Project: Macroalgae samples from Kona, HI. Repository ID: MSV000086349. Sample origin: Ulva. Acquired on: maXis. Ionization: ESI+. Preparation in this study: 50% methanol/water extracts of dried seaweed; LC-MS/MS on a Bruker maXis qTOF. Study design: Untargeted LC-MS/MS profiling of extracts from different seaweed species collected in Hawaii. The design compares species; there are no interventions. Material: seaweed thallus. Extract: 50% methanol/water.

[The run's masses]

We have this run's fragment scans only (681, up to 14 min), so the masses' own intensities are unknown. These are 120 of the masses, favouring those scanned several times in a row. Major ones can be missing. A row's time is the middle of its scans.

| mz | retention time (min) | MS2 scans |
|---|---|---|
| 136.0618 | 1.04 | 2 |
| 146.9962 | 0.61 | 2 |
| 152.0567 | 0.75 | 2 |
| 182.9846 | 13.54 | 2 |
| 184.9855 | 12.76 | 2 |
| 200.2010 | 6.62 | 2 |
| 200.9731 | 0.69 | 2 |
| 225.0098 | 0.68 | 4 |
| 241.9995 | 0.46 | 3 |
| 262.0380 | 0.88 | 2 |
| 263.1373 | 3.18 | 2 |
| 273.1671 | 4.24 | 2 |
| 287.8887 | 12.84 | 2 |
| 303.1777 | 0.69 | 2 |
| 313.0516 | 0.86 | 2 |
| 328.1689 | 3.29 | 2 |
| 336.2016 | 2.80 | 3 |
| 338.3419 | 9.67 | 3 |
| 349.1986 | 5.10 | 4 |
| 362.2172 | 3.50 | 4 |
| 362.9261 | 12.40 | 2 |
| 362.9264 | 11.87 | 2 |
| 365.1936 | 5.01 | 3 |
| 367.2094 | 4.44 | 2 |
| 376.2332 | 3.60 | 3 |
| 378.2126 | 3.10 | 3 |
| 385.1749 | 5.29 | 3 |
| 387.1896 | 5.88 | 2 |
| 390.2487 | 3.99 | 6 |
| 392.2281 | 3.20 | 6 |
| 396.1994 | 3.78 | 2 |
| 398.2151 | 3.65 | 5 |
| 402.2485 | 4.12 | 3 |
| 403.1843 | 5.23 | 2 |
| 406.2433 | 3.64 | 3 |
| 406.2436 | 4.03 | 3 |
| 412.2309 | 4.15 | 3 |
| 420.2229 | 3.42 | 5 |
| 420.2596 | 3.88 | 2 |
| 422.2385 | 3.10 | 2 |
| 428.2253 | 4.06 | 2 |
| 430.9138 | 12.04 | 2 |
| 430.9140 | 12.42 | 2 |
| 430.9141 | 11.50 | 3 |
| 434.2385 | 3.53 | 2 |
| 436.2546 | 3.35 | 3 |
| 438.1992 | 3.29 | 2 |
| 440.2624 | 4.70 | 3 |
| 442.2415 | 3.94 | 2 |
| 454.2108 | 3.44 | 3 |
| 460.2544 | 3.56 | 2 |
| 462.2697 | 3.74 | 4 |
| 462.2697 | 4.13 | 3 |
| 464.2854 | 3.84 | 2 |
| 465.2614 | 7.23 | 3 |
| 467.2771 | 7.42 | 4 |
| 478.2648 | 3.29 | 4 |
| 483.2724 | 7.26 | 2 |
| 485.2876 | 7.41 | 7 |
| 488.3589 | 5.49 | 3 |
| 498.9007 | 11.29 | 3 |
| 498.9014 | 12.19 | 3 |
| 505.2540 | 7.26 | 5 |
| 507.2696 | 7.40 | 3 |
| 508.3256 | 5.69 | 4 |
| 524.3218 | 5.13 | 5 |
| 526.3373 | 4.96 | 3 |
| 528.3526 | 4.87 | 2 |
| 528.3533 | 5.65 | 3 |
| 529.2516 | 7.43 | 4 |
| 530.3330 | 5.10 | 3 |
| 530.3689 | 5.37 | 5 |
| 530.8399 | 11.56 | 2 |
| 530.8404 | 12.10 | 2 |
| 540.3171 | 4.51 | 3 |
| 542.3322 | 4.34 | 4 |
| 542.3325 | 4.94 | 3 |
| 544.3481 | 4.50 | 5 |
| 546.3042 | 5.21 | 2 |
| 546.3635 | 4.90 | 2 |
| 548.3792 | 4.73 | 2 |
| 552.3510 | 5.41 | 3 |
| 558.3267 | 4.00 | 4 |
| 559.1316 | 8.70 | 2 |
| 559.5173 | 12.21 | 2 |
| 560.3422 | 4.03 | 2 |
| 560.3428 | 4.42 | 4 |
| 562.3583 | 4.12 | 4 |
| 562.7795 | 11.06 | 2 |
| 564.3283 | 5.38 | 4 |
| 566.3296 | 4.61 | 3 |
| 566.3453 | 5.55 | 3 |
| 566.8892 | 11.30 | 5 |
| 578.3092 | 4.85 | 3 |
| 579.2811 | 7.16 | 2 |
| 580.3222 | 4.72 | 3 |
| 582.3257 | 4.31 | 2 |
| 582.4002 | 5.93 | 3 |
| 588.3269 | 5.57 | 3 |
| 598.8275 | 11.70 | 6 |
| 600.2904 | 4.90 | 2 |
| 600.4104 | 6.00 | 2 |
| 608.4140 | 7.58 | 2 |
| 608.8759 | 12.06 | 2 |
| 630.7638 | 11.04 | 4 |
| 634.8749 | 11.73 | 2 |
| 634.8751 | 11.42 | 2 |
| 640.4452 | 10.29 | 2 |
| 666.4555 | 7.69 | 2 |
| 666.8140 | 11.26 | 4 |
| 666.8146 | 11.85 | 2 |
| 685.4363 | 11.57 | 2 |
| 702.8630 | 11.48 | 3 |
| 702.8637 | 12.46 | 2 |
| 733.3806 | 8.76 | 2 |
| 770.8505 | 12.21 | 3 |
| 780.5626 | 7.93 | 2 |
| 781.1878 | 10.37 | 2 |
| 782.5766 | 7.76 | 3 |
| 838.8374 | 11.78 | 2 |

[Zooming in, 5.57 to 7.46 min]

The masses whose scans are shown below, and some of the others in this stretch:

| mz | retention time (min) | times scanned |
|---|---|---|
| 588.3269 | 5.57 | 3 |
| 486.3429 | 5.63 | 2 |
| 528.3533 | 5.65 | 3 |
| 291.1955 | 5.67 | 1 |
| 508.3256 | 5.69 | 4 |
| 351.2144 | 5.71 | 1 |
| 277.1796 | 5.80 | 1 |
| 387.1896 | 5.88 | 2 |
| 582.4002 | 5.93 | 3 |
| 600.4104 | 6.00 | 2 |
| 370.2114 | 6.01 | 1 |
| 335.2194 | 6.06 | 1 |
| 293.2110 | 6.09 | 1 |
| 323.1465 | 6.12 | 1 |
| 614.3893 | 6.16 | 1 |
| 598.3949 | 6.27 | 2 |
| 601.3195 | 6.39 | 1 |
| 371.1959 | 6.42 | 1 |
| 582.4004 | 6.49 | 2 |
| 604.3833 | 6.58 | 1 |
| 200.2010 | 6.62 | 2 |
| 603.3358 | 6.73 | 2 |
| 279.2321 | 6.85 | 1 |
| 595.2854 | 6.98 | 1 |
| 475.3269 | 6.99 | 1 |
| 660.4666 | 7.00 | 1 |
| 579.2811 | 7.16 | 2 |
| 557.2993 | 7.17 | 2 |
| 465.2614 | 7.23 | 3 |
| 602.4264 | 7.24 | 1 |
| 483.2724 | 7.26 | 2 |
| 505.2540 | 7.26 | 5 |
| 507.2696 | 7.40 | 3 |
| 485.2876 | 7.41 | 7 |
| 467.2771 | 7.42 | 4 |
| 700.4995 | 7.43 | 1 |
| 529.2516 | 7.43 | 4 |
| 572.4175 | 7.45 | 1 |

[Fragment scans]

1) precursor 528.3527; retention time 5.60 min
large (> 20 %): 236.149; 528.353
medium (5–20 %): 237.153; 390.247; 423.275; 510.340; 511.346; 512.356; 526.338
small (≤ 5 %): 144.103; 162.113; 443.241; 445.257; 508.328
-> A weak lead: LDGTS 18:3;O2, C28H49NO8, [M+H]+.
Assigned peaks: m/z 528.353 C28H50NO8+ precursor; m/z 423.275 C24H39O6+; m/z 390.247 C19H36NO7+

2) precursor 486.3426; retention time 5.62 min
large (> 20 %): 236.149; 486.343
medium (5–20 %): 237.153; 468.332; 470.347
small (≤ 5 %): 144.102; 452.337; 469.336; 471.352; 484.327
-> Tentative composition C26H48NO7+.
Assigned peaks: m/z 486.343 C26H48NO7+ precursor; m/z 468.332 C26H46NO6+ loss of H2O; m/z 144.102 C7H14NO2+

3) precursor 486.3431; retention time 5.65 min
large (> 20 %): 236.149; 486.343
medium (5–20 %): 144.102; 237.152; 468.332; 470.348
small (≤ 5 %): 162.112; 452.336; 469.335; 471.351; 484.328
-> Tentative composition C26H48NO7+.
Assigned peaks: m/z 486.343 C26H48NO7+ precursor; m/z 468.332 C26H46NO6+ loss of H2O; m/z 144.102 C7H14NO2+

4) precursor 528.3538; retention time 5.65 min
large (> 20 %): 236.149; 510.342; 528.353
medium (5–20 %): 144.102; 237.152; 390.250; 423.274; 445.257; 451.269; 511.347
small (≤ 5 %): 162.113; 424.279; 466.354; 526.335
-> A weak lead: LDGTS 18:3;O2, C28H49NO8, [M+H]+.
Assigned peaks: m/z 528.353 C28H50NO8+ precursor; m/z 510.342 C28H48NO7+ loss of H2O; m/z 451.269 C25H39O7+; m/z 423.274 C24H39O6+; m/z 144.102 C7H14NO2+

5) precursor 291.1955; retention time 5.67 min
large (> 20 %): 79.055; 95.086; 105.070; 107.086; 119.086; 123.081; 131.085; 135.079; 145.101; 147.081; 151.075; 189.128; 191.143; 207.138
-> The ion is C18H27O3+.
Assigned peaks: m/z 207.138 C13H19O2+ loss of C5H8O; m/z 191.143 C13H19O+; m/z 189.128 C13H17O+; m/z 151.075 C9H11O2+; m/z 147.081 C10H11O+; m/z 145.101 C11H13+; m/z 135.079 C9H11O+; m/z 131.085 C10H11+; m/z 123.081 C8H11O+; m/z 119.086 C9H11+; m/z 107.086 C8H11+; m/z 105.070 C8H9+; m/z 95.086 C7H11+; m/z 79.055 C6H7+

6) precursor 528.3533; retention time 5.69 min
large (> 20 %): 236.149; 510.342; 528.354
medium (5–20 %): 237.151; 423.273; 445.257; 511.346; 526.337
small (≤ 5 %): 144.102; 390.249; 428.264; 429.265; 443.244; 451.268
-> A weak lead: LDGTS 18:3;O2, C28H49NO8, [M+H]+.
Assigned peaks: m/z 528.354 C28H50NO8+ precursor; m/z 510.342 C28H48NO7+ loss of H2O; m/z 451.268 C25H39O7+; m/z 423.273 C24H39O6+; m/z 144.102 C7H14NO2+

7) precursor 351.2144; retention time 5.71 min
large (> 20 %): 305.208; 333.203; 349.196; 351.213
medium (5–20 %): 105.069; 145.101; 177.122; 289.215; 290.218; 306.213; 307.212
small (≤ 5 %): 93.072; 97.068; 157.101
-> Tentative composition C18H32NaO5+.
Assigned peaks: m/z 351.213 C18H32NaO5+ precursor; m/z 333.203 C18H30NaO4+ loss of H2O; m/z 305.208 C17H30NaO3+ loss of CH2O2; m/z 289.215 C17H30NaO2+ loss of CH2O3; m/z 157.101 C12H13+; m/z 145.101 C11H13+; m/z 105.069 C8H9+

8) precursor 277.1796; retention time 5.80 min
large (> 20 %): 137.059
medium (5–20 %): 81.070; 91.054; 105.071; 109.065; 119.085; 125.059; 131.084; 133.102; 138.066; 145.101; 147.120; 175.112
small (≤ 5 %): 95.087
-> The ion is C17H25O3+.
Assigned peaks: m/z 175.112 C12H15O+; m/z 145.101 C11H13+; m/z 137.059 C8H9O2+; m/z 133.102 C10H13+; m/z 125.059 C7H9O2+; m/z 119.085 C9H11+; m/z 109.065 C7H9O+; m/z 91.054 C7H7+; m/z 81.070 C6H9+

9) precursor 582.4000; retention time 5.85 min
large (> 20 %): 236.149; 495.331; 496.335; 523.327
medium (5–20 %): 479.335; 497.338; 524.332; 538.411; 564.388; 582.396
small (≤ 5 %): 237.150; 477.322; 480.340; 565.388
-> Losses from the precursor: H2O to 564.388, CO2 to 538.411, C3H9N to 523.327.

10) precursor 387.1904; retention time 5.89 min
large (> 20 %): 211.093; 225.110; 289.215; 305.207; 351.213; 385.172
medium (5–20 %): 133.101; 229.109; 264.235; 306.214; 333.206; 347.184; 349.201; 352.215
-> Losses from the precursor: HCl to 351.213, H3PO4 to 289.215. Fragments with one fitting formula: 133.101 C10H13+.

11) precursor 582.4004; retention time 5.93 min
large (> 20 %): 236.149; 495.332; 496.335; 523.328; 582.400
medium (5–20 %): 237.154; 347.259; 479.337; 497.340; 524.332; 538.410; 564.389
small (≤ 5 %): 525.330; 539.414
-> Formula only (level 4): ion C32H56NO8+; adduct uncertain.
Assigned peaks: m/z 582.400 C32H56NO8+ precursor; m/z 564.389 C32H54NO7+ loss of H2O; m/z 538.410 C31H56NO6+ loss of CO2; m/z 523.328 C29H47O8+ loss of C3H9N; m/z 495.332 C28H47O7+ loss of C4H9NO; m/z 479.337 C28H47O6+; m/z 347.259 C22H35O3+

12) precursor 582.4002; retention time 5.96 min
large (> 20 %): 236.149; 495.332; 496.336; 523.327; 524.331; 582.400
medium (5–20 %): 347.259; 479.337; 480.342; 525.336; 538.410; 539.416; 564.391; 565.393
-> Losses from the precursor: H2O to 564.391, CO2 to 538.410, C3H9N to 523.327.

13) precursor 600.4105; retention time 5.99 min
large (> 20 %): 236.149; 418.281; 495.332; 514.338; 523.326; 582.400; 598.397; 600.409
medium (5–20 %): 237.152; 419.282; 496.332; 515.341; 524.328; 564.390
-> Losses from the precursor: H2O to 582.400, 2 H2O to 564.390.

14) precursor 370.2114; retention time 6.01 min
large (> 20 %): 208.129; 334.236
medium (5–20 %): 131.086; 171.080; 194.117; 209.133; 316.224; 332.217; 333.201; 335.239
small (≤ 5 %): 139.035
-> Tentative composition C18H34ClNNaO3+.
Assigned peaks: m/z 334.236 C18H33NNaO3+ loss of HCl; m/z 131.086 C10H11+

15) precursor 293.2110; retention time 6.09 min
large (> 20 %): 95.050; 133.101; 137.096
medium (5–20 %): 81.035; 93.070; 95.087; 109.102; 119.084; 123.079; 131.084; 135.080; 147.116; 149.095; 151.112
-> The ion is C18H29O3+.
Assigned peaks: m/z 151.112 C10H15O+; m/z 149.095 C10H13O+; m/z 147.116 C11H15+; m/z 137.096 C9H13O+; m/z 135.080 C9H11O+; m/z 133.101 C10H13+; m/z 109.102 C8H13+; m/z 95.050 C6H7O+; m/z 93.070 C7H9+

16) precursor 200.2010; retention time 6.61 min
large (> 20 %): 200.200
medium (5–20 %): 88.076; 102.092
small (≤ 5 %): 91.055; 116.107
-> [M+H]+ of C12H25NO; a weak lead is Dodecanamide, CCCCCCCCCCCC(N)=O or something close to it.
Assigned peaks: m/z 200.200 C12H26NO+ precursor; m/z 116.107 C6H14NO+ loss of C6H12; m/z 102.092 C5H12NO+ loss of C7H14; m/z 88.076 C4H10NO+

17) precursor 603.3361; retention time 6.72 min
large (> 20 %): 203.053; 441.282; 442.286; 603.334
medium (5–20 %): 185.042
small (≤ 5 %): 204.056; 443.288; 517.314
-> C28H52NaO12+; most likely C28H52O12 as [M+Na]+. No structure assigned.
Assigned peaks: m/z 603.334 C28H52NaO12+ precursor; m/z 441.282 C22H42NaO7+; m/z 203.053 C6H12NaO6+; m/z 185.042 C6H10NaO5+

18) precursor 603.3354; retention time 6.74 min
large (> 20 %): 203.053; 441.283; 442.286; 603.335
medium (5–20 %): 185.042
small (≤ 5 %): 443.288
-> C28H52NaO12+; most likely C28H52O12 as [M+Na]+. No structure assigned.
Assigned peaks: m/z 603.335 C28H52NaO12+ precursor; m/z 441.283 C22H42NaO7+; m/z 203.053 C6H12NaO6+; m/z 185.042 C6H10NaO5+

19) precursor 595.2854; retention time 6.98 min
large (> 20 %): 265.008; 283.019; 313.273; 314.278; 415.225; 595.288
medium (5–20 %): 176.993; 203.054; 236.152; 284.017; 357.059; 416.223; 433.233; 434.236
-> Probably LPI 16:0, C25H49O12P, as [M+Na]+.
Assigned peaks: m/z 595.288 C25H49NaO12P+ precursor; m/z 433.233 C19H39NaO7P+; m/z 357.059 C11H18O11P+; m/z 313.273 C19H37O3+; m/z 283.019 C6H13NaO9P+; m/z 265.008 C6H11NaO8P+; m/z 176.993 C3H7NaO5P+

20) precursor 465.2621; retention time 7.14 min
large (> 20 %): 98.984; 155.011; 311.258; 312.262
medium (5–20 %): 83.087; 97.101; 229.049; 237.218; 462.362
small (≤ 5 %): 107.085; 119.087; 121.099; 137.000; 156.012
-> A weak lead: LPG 16:1, C22H43O9P, [M+H-H2O]+.
Assigned peaks: m/z 311.258 C19H35O3+; m/z 155.011 C3H8O5P+; m/z 137.000 C3H6O4P+; m/z 107.085 C8H11+; m/z 98.984 H4O4P+; m/z 97.101 C7H13+

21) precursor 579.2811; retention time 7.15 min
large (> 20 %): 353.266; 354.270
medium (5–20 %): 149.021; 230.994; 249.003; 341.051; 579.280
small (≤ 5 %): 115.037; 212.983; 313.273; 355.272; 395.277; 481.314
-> Probably SQMG 16:0, C25H48O11S, as [M+Na]+.
Assigned peaks: m/z 579.280 C25H48NaO11S+ precursor; m/z 353.266 C19H38NaO4+; m/z 341.051 C9H18NaO10S+; m/z 230.994 C6H8NaO6S+; m/z 115.037 C3H8NaO3+

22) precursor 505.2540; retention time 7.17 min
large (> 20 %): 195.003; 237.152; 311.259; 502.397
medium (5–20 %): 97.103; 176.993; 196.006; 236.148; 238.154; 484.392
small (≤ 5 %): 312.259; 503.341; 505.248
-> Probably LPG 16:1, C22H43O9P, as [M+Na]+.
Assigned peaks: m/z 505.248 C22H43NaO9P+ precursor; m/z 311.259 C19H35O3+; m/z 195.003 C3H9NaO6P+; m/z 176.993 C3H7NaO5P+

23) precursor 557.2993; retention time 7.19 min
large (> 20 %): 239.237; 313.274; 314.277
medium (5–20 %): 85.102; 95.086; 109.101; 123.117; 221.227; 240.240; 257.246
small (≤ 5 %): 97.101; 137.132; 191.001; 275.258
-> Comes out with scan 21, and together they fit one molecule, C25H48O11S, as [M+Na]+ there and [M+H]+ here. A weak lead: SQMG 16:0, C25H48O11S, [M+H]+.
Assigned peaks: m/z 313.274 C19H37O3+; m/z 275.258 C16H35O3+; m/z 257.246 C16H33O2+; m/z 239.237 C16H31O+; m/z 221.227 C16H29+; m/z 191.001 C6H7O5S+; m/z 123.117 C9H15+; m/z 109.101 C8H13+; m/z 95.086 C7H11+; m/z 85.102 C6H13+

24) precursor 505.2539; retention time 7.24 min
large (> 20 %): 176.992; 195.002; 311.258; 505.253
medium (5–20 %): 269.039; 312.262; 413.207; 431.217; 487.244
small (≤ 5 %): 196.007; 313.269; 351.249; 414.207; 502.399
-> [M+Na]+ of LPG 16:1, C22H43O9P.
Assigned peaks: m/z 505.253 C22H43NaO9P+ precursor; m/z 487.244 C22H41NaO8P+ loss of H2O; m/z 351.249 C19H36NaO4+; m/z 311.258 C19H35O3+; m/z 195.002 C3H9NaO6P+; m/z 176.992 C3H7NaO5P+

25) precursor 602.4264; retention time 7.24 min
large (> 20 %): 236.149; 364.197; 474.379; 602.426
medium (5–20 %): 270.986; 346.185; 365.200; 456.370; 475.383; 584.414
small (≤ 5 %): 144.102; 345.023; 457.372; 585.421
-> Tentative composition C32H60NO9+.
Assigned peaks: m/z 602.426 C32H60NO9+ precursor; m/z 584.414 C32H58NO8+ loss of H2O; m/z 474.379 C26H52NO6+; m/z 456.370 C26H50NO5+; m/z 364.197 C16H30NO8+; m/z 346.185 C16H28NO7+; m/z 144.102 C7H14NO2+

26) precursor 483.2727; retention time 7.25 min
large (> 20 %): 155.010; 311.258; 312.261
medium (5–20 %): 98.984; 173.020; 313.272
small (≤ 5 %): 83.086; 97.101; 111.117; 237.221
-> Appears at about the same time as scan 22, and the two masses fit one molecule, C22H43O9P, as [M+Na]+ there and [M+H]+ here. A weak lead: LPG 16:1, C22H43O9P, [M+H]+.
Assigned peaks: m/z 311.258 C19H35O3+; m/z 173.020 C3H10O6P+; m/z 155.010 C3H8O5P+; m/z 98.984 H4O4P+; m/z 97.101 C7H13+; m/z 83.086 C6H11+

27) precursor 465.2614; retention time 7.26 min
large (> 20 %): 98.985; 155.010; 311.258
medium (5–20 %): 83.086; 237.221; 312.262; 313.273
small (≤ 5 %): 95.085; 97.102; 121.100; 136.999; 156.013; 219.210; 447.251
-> A weak lead: LPG 16:1, C22H43O9P, [M+H-H2O]+.
Assigned peaks: m/z 313.273 C19H37O3+; m/z 311.258 C19H35O3+; m/z 237.221 C16H29O+; m/z 155.010 C3H8O5P+; m/z 98.985 H4O4P+; m/z 97.102 C7H13+; m/z 83.086 C6H11+

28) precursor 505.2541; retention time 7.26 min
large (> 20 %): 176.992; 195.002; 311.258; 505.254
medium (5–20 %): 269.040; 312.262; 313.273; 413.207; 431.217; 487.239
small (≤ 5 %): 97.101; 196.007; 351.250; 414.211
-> [M+Na]+ of LPG 16:1, C22H43O9P.
Assigned peaks: m/z 505.254 C22H43NaO9P+ precursor; m/z 313.273 C19H37O3+; m/z 311.258 C19H35O3+; m/z 269.040 C6H15NaO8P+; m/z 195.002 C3H9NaO6P+; m/z 176.992 C3H7NaO5P+

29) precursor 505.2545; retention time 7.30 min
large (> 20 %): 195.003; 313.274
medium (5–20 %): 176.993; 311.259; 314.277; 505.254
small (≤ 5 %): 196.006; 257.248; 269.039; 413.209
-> C22H43NaO9P+; most likely C22H43O9P as [M+Na]+. No structure assigned. Likely class: Glycerophospholipids.
Assigned peaks: m/z 505.254 C22H43NaO9P+ precursor; m/z 313.274 C19H37O3+; m/z 311.259 C19H35O3+; m/z 195.003 C3H9NaO6P+; m/z 176.993 C3H7NaO5P+

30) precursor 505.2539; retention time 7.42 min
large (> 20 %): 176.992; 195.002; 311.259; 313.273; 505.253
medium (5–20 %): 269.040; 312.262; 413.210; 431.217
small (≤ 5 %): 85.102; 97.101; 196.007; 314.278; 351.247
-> C22H43NaO9P+; most likely C22H43O9P as [M+Na]+. No structure assigned. Likely class: Glycerophospholipids.
Assigned peaks: m/z 505.253 C22H43NaO9P+ precursor; m/z 431.217 C19H37NaO7P+ loss of C3H6O2; m/z 413.210 C21H34O6P+; m/z 313.273 C19H37O3+; m/z 311.259 C19H35O3+; m/z 195.002 C3H9NaO6P+; m/z 176.992 C3H7NaO5P+

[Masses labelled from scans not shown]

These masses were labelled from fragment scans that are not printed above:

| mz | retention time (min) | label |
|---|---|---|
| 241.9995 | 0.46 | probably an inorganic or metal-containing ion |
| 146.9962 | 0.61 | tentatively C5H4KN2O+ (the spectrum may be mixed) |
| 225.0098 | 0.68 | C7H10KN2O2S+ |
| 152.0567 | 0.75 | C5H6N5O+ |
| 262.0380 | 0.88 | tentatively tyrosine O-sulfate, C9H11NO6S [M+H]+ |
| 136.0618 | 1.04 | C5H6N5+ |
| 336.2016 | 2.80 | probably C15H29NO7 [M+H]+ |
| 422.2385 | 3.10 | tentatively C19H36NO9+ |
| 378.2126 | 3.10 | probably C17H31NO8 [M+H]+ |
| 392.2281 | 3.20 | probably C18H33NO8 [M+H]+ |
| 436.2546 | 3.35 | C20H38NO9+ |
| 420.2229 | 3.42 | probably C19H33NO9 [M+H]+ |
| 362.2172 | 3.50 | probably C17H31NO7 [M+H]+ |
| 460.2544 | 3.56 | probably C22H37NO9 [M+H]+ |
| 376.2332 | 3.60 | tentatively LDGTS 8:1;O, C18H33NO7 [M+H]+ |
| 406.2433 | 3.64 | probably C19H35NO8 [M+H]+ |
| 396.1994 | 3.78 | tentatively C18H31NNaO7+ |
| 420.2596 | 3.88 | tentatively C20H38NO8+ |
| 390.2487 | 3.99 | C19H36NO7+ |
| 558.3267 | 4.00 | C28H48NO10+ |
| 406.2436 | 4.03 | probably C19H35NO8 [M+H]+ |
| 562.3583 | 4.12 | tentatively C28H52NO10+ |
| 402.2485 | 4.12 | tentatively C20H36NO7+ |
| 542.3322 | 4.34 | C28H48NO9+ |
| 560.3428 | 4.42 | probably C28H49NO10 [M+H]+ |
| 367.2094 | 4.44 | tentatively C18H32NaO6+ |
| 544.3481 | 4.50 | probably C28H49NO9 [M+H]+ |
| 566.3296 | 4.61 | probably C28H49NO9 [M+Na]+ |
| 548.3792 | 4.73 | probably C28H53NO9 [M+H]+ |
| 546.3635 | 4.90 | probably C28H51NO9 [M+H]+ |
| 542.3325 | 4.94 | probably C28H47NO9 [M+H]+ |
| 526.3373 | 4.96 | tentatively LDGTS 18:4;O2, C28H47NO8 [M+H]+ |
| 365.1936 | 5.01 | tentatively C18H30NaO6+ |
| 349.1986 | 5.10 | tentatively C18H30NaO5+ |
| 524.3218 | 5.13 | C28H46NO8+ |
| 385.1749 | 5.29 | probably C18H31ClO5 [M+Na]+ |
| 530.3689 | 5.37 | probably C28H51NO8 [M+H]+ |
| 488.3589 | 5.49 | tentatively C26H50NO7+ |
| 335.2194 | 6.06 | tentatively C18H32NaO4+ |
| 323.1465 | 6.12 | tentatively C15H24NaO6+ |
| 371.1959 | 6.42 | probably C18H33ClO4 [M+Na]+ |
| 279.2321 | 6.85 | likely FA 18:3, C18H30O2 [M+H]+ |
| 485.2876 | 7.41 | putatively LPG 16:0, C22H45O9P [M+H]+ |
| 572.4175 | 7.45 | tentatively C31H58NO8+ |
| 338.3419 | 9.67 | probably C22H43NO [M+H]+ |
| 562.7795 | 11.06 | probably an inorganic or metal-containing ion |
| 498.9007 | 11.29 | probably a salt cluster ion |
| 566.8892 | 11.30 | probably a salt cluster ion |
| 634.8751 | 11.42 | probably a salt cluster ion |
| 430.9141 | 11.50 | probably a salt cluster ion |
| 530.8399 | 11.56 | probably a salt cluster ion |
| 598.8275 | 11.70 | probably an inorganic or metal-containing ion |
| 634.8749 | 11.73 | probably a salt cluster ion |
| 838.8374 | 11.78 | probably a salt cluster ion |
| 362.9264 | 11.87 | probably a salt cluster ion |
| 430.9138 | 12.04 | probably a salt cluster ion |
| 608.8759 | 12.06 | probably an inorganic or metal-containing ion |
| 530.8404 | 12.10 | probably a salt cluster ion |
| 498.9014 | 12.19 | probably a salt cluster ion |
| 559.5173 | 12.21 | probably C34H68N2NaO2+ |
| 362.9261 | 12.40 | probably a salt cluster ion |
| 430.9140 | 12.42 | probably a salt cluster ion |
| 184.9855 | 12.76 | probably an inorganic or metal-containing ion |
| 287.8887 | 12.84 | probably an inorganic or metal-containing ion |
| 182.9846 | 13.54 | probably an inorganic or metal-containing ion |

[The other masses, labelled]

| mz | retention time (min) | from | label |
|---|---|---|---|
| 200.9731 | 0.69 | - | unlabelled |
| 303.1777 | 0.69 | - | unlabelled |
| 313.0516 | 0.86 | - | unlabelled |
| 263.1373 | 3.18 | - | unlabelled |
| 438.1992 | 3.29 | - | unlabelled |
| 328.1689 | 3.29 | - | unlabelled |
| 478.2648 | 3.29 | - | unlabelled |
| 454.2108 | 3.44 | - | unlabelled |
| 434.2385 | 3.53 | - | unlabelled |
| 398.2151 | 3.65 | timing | probably [M+Na]+ of the molecule that gives 376.2332 (tentatively LDGTS 8:1;O) |
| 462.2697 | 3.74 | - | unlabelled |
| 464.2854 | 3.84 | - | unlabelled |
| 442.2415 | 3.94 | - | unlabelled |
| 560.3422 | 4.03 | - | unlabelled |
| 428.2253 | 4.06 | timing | probably [M+Na]+ of the molecule that gives 406.2436 (C19H35NO8) |
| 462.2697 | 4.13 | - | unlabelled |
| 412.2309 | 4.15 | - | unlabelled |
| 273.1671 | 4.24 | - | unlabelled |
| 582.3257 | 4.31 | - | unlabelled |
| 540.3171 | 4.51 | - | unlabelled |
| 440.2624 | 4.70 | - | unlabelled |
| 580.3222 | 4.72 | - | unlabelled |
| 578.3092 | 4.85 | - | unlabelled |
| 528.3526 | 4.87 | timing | probably [M+H-H2O]+ of the molecule that gives 546.3635 (C28H51NO9) |
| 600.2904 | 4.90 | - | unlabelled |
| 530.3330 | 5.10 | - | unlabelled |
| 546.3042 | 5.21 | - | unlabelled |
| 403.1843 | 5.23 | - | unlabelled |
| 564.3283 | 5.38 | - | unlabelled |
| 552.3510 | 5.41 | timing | probably [M+Na]+ of the molecule that gives 530.3689 (C28H51NO8) |
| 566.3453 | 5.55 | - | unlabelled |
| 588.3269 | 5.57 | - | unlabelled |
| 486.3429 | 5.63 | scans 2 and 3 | tentatively C26H48NO7+ |
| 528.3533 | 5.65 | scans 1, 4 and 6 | tentatively LDGTS 18:3;O2, C28H49NO8 [M+H]+ |
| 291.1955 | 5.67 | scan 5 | C18H27O3+ |
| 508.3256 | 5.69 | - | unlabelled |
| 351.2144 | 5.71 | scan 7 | tentatively C18H32NaO5+ |
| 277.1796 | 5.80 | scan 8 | C17H25O3+ |
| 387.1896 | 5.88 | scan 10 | unlabelled |
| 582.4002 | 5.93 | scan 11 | C32H56NO8+ |
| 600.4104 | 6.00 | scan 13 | unlabelled |
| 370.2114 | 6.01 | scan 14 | tentatively C18H34ClNNaO3+ |
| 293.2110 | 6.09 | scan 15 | C18H29O3+ |
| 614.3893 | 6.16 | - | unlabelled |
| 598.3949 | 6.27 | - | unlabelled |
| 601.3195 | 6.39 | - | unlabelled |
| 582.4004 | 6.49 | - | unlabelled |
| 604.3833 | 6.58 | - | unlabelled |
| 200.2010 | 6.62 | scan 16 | tentatively Dodecanamide or an isomer, C12H25NO [M+H]+, usually a lab contaminant |
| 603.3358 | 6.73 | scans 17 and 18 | probably C28H52O12 [M+Na]+ |
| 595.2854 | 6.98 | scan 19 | likely LPI 16:0, C25H49O12P [M+Na]+ |
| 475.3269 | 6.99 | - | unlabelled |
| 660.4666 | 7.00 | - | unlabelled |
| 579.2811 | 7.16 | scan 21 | likely SQMG 16:0, C25H48O11S [M+Na]+ |
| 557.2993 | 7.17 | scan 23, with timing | probably [M+H]+ of the molecule that gives 579.2811 (likely SQMG 16:0) |
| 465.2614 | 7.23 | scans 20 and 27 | tentatively LPG 16:1, C22H43O9P [M+H-H2O]+ |
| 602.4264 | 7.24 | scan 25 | tentatively C32H60NO9+ |
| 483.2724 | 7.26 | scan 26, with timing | probably [M+H]+ of the molecule that gives 505.2540 (likely LPG 16:1) |
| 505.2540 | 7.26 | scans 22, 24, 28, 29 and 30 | likely LPG 16:1, C22H43O9P [M+Na]+ |
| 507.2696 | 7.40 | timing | probably [M+Na]+ of the molecule that gives 485.2876 (putatively LPG 16:0) |
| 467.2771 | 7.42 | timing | probably [M+H-H2O]+ of the molecule that gives 485.2876 (putatively LPG 16:0) |
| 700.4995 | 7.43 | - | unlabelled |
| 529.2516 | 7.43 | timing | probably [M+2Na-H]+ of the molecule that gives 485.2876 (putatively LPG 16:0) |
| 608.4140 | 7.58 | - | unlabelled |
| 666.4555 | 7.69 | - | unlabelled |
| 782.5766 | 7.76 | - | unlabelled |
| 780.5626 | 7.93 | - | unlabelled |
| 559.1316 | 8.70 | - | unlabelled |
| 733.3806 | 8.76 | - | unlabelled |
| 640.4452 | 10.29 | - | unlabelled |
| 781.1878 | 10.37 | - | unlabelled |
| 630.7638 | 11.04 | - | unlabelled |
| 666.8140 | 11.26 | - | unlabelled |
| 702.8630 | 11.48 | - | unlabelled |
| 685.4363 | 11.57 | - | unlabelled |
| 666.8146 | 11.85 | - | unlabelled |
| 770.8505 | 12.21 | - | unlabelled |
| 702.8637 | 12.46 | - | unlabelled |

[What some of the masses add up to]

- At 3.60 min, 2 masses probably come from one molecule, tentatively LDGTS 8:1;O (C18H33NO7): 376.2332 [M+H]+ and 398.2151 [M+Na]+.
- At 4.03 min, 2 masses probably come from one molecule, C19H35NO8: 406.2436 [M+H]+ and 428.2253 [M+Na]+.
- At 4.90 min, 2 masses probably come from one molecule, C28H51NO9: 546.3635 [M+H]+ and 528.3526 [M+H-H2O]+.
- At 5.37 min, 2 masses probably come from one molecule, C28H51NO8: 530.3689 [M+H]+ and 552.3510 [M+Na]+.
- At 7.16 min, 2 masses probably come from one molecule, likely SQMG 16:0 (C25H48O11S): 579.2811 [M+Na]+ and 557.2993 [M+H]+.
- At 7.26 min, 2 masses probably come from one molecule, likely LPG 16:1 (C22H43O9P): 505.2540 [M+Na]+ and 483.2724 [M+H]+.
- At 7.41 min, 4 masses probably come from one molecule, putatively LPG 16:0 (C22H45O9P): 485.2876 [M+H]+, 507.2696 [M+Na]+, 467.2771 [M+H-H2O]+ and 529.2516 [M+2Na-H]+.